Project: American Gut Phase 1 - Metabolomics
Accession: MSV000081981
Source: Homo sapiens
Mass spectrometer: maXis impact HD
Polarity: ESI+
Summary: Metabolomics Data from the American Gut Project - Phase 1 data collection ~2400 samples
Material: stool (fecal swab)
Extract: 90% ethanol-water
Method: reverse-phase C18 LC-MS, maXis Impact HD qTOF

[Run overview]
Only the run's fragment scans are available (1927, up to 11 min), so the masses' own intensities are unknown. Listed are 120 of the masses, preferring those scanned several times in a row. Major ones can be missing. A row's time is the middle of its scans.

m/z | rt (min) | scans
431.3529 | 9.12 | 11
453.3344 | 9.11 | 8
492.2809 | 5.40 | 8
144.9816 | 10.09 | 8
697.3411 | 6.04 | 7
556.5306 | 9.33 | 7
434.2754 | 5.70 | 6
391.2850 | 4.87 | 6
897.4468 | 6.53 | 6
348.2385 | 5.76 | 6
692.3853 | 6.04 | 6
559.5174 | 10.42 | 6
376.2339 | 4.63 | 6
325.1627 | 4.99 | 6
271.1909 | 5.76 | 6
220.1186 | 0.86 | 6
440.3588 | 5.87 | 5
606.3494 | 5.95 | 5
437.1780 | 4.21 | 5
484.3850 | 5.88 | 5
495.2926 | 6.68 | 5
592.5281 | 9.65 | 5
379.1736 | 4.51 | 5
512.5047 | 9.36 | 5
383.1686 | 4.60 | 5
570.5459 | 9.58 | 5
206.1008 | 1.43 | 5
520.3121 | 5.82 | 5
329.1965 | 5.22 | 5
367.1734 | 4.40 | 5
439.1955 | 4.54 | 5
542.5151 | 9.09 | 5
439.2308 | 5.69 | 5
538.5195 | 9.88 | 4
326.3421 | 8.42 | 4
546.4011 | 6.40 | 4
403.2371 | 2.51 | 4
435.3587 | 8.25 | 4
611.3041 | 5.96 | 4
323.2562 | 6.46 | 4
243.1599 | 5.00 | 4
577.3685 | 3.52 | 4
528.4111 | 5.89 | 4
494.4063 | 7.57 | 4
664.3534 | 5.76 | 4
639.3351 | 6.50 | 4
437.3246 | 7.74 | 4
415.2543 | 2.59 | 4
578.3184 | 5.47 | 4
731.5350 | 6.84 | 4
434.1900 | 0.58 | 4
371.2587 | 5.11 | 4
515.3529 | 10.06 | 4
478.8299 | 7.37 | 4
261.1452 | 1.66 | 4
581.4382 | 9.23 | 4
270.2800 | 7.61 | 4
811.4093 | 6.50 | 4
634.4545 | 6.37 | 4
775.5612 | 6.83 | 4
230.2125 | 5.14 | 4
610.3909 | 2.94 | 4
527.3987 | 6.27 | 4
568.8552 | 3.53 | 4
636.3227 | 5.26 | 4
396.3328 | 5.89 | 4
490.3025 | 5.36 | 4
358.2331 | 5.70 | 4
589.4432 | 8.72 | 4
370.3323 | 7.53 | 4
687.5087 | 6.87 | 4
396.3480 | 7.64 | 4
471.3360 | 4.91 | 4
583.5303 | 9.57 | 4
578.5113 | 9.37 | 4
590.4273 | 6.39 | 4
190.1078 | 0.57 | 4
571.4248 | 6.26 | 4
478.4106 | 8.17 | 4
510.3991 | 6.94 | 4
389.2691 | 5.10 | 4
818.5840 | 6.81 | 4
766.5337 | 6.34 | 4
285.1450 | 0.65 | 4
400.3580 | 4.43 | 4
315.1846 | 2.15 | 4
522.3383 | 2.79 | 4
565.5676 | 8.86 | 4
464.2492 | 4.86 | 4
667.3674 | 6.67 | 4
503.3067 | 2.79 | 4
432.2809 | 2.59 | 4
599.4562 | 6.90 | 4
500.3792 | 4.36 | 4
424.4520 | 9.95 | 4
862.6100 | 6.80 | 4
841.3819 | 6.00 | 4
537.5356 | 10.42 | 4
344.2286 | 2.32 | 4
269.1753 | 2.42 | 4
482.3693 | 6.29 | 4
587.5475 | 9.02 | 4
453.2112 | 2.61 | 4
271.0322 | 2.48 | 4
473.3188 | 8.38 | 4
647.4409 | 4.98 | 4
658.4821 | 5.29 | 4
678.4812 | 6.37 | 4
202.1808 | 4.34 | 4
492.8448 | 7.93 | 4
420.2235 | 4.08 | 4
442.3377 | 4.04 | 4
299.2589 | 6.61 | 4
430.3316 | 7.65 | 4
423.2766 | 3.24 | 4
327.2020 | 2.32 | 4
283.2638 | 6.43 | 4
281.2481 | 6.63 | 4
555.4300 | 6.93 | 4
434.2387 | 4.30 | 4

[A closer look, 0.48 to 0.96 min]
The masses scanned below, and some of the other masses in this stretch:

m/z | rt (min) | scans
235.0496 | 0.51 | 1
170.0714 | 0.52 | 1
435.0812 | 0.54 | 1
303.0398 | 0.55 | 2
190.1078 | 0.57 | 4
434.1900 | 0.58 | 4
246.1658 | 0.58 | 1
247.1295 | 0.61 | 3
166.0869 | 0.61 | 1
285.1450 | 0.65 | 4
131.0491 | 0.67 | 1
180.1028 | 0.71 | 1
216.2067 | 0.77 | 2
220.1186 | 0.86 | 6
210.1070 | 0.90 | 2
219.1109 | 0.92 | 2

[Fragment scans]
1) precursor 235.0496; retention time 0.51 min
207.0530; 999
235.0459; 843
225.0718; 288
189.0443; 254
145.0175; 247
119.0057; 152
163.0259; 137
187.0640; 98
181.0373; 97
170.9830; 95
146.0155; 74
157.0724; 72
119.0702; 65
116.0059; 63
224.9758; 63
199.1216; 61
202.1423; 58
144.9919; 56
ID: Reads as metal adduct ion. A better scan would help confirm this.

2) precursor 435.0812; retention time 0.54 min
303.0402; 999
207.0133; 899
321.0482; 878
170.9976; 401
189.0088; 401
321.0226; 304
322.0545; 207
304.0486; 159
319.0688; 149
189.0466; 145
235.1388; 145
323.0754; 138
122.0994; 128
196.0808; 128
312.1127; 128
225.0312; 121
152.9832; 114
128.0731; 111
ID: Neutral losses: C5H8O4 to 303.0402. Formula: undetermined. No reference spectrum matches.

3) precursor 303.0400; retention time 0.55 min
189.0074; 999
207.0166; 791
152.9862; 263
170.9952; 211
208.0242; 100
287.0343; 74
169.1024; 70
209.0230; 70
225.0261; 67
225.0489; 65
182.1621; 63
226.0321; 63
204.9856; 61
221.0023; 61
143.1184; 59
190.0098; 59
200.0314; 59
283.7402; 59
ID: Formula candidates: C9H11N4O6S+ 0.10. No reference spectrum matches.

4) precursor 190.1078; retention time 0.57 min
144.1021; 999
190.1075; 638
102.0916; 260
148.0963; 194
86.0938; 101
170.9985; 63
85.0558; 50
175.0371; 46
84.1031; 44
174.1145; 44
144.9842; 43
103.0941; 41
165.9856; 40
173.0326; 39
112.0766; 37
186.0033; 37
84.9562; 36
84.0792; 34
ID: The ion is C8H16NO4+. Likely class: Carboxylic acids and derivatives. A better scan would help confirm this.
Peak formulas, by exact mass: 102.0916 = C5H12NO+ (loss of C3H4O3); 144.1021 = C7H14NO2+ (loss of CH2O2); 148.0963 = C6H14NO3+ (loss of C2H2O); 190.1075 = C8H16NO4+ (precursor)

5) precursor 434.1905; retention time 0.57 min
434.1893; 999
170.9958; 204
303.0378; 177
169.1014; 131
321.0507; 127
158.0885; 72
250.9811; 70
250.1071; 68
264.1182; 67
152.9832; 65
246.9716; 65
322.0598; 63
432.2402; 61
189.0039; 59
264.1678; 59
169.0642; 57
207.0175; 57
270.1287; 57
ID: Small ions: 169.1014 C13H13+. Formula: undetermined. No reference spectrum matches.

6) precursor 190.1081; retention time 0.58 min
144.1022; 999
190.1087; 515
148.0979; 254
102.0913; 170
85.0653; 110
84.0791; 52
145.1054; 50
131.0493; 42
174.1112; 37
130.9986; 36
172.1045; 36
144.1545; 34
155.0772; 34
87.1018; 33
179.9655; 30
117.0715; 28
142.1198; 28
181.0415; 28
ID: Neutral losses: C2H2O to 148.0979, CH2O2 to 144.1022. Formula candidates: C8H16NO4+ 0.82. If right, neutral C8H15NO4, [M+H]+. If C8H16NO4+: assigned ions: 144.1022 C7H14NO2+, 102.0913 C5H12NO+, 85.0653 C5H9O+. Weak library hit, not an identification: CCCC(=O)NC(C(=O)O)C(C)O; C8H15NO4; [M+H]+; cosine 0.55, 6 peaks.

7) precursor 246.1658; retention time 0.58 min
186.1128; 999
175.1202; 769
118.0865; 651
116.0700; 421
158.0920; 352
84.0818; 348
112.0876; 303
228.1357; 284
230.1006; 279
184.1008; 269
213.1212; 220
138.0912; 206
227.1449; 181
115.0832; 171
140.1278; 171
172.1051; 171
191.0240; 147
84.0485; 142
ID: Formula: undetermined. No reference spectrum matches.

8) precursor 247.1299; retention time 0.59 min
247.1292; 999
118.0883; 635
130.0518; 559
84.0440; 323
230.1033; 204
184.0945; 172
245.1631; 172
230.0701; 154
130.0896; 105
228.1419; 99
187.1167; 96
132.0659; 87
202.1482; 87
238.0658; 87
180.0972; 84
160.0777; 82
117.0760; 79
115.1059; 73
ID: The ion is C10H19N2O5+. A better scan would help confirm this.

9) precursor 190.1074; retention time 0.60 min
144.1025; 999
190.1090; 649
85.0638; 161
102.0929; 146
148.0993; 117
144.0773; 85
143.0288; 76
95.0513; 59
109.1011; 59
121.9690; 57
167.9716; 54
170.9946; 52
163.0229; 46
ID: Neutral losses: CH2O2 to 144.1025. Formula candidates: C8H16NO4+ 0.84. If right, neutral C8H15NO4, [M+H]+. If C8H16NO4+: assigned ions: 144.1025 C7H14NO2+, 85.0638 C5H9O+. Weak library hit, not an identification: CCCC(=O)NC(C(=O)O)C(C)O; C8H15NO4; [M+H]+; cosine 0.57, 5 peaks.

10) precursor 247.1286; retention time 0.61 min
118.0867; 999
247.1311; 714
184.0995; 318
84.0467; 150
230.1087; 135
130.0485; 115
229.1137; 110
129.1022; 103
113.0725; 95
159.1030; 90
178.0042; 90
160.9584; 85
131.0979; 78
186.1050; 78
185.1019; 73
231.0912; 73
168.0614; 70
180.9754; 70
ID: Neutral losses: C5H7NO3 to 118.0867. Small ions: 129.1022 C6H13N2O+, 118.0867 C5H12NO2+. Formula: undetermined. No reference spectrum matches.

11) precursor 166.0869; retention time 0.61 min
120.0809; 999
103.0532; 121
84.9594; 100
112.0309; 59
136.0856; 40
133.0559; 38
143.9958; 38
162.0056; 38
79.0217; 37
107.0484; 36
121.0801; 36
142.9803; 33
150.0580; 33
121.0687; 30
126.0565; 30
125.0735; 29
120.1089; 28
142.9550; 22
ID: Ion C9H12NO2+, likely [M+H]+ of C9H11NO2; structure open. A better scan would help confirm this.
Peak formulas, by exact mass: 103.0532 = C8H7+ (loss of CH5NO2); 120.0809 = C8H10N+ (loss of CH2O2)
Ranked candidates for C9H11NO2 [M+H]+: Phenylalanine, NC(Cc1ccccc1)C(=O)O 0.30; Atrolactamide, CC(O)(C(N)=O)c1ccccc1 0.03; other 0.67

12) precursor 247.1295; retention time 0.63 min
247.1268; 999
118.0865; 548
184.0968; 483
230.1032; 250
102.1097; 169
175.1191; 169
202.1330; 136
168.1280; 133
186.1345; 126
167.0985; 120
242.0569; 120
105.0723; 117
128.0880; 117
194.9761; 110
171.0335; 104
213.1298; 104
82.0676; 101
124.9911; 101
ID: Ion C10H19N2O5+, likely [M+H]+ of C10H18N2O5; structure open.

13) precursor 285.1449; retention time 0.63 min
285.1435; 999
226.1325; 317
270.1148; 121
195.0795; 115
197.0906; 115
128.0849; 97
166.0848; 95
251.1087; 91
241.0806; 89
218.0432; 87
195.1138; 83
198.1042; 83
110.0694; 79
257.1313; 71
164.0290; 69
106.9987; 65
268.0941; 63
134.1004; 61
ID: Ion formula probably C13H21N2O5+.

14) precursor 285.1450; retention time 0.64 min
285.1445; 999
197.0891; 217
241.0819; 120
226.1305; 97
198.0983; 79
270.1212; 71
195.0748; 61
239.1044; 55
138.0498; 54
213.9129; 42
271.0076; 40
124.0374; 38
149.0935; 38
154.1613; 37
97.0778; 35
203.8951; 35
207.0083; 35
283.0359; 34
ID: Ion formula probably C13H21N2O5+.

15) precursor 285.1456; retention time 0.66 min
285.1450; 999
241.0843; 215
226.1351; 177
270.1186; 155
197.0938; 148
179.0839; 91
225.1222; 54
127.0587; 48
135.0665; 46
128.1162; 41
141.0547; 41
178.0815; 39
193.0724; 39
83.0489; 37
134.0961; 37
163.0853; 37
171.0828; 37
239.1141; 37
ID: Ion formula probably C13H21N2O5+. A better scan would help confirm this.

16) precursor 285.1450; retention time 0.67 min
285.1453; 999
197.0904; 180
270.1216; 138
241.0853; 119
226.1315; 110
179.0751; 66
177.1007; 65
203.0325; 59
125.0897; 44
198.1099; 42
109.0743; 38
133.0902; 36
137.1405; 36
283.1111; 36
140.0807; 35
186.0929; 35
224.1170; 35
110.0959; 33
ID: Ion formula probably C13H21N2O5+.

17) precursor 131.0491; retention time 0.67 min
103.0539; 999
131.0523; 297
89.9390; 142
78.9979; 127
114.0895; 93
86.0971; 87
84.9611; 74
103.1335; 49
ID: The ion is C9H7O+.
Peak formulas, by exact mass: 103.0539 = C8H7+ (loss of CO)

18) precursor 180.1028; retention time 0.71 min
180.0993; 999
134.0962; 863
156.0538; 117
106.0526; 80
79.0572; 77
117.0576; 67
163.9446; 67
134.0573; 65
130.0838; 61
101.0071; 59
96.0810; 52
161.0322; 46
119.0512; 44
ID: Neutral losses: CH2O2 to 134.0962. Small ions: 134.0962 C9H12N+, 96.0810 C6H10N+. Formula candidates: C10H14NO2+ 0.48. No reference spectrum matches.

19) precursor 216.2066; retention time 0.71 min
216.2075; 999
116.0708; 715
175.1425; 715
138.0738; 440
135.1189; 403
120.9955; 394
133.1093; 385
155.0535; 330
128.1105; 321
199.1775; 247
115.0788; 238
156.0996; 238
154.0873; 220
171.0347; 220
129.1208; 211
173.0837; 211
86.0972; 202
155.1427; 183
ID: Small ions: 86.0972 C5H12N+. Often a marker: 86.0972 (leucine or isoleucine immonium); isomers are possible. Formula: undetermined. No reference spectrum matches.

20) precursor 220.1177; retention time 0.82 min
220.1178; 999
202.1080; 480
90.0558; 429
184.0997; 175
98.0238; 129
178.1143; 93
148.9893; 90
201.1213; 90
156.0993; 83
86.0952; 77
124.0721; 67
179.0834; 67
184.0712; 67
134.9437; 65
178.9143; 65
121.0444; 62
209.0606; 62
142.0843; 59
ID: Tentatively pantothenic acid, CC(C)(CO)C(O)C(=O)NCCC(=O)O (C9H17NO5, [M+H]+).

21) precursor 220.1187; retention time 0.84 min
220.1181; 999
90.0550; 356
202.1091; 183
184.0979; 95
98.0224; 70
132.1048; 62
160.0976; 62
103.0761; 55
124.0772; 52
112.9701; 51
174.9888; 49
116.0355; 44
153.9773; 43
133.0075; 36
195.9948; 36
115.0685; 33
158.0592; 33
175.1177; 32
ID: The ion is C9H18NO5+. A better scan would help confirm this.

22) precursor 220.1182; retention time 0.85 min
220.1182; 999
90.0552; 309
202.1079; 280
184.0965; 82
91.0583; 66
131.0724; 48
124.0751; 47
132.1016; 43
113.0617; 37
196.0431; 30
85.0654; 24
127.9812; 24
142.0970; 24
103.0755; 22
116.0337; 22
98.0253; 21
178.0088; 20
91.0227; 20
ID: Formula C9H17NO5, ion [M+H]+. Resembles pantothenic acid (CC(C)(CO)C(O)C(=O)NCCC(=O)O) but not peak for peak; possibly an isomer.
Peak formulas, by exact mass: 85.0654 = C5H9O+; 90.0552 = C3H8NO2+; 103.0755 = C5H11O2+; 116.0337 = C4H6NO3+; 124.0751 = C7H10NO+; 184.0965 = C9H14NO3+ (loss of 2 H2O); 202.1079 = C9H16NO4+ (loss of H2O); 220.1182 = C9H18NO5+ (precursor)

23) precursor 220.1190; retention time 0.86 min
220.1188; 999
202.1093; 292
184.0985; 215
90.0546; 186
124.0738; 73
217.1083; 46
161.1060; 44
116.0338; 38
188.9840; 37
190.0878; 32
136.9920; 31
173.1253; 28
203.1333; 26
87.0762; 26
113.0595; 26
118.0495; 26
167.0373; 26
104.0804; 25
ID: The ion is C9H18NO5+. A better scan would help confirm this.

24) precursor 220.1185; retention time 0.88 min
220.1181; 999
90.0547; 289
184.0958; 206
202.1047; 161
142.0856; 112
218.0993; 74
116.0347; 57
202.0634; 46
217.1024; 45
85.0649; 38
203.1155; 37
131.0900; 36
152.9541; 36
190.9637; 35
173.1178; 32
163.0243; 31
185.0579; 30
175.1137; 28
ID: [M+H]+ of C9H17NO5, probably pantothenic acid, CC(C)(CO)C(O)C(=O)NCCC(=O)O. Likely class: Organooxygen compounds. A better scan would help confirm this.
Peak formulas, by exact mass: 85.0649 = C5H9O+; 90.0547 = C3H8NO2+; 116.0347 = C4H6NO3+ (piece *C(=O)NCCC(=O)O); 142.0856 = C7H12NO2+ (loss of C2H6O3); 184.0958 = C9H14NO3+ (loss of 2 H2O); 220.1181 = C9H18NO5+ (precursor)
Ranked candidates for C9H17NO5 [M+H]+: pantothenic acid, CC(C)(CO)C(O)C(=O)NCCC(=O)O 0.86; other 0.14

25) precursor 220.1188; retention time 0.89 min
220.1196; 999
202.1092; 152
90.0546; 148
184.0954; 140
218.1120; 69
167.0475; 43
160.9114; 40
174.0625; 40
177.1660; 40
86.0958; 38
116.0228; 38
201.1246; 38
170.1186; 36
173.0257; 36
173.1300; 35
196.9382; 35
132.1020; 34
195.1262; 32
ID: Small ions: 132.1020 C6H14NO2+, 90.0546 C3H8NO2+, 86.0958 C5H12N+. Often a marker: 86.0958 (leucine or isoleucine immonium); isomers are possible. Formula: undetermined. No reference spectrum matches.

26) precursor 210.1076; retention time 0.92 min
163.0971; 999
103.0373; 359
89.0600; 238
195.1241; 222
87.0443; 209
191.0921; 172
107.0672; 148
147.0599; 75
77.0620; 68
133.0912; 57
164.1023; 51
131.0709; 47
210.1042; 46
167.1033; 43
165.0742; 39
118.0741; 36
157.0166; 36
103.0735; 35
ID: Formula: undetermined. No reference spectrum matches.

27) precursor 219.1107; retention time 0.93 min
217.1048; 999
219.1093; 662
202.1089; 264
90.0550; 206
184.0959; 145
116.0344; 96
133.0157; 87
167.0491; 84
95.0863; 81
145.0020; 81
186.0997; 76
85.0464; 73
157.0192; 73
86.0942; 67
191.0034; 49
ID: Small ions: 116.0344 C4H6NO3+, 95.0863 C7H11+, 90.0550 C3H8NO2+. Formula: undetermined. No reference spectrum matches.

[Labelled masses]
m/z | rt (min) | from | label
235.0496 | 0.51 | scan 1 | probably a metal adduct ion
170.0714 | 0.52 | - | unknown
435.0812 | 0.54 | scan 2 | unknown
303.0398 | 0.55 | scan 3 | unknown
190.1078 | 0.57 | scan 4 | probably C8H16NO4+
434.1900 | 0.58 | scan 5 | unknown
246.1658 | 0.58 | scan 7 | unknown
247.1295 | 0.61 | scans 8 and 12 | probably C10H18N2O5 [M+H]+
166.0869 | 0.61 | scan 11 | probably C9H11NO2 [M+H]+
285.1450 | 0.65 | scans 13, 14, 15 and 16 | tentatively C13H21N2O5+
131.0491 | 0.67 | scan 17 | C9H7O+
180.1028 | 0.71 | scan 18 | unknown
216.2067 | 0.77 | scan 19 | unknown
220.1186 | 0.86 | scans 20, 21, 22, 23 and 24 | likely pantothenic acid, C9H17NO5 [M+H]+
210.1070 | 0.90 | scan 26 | unknown
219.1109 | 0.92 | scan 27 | unknown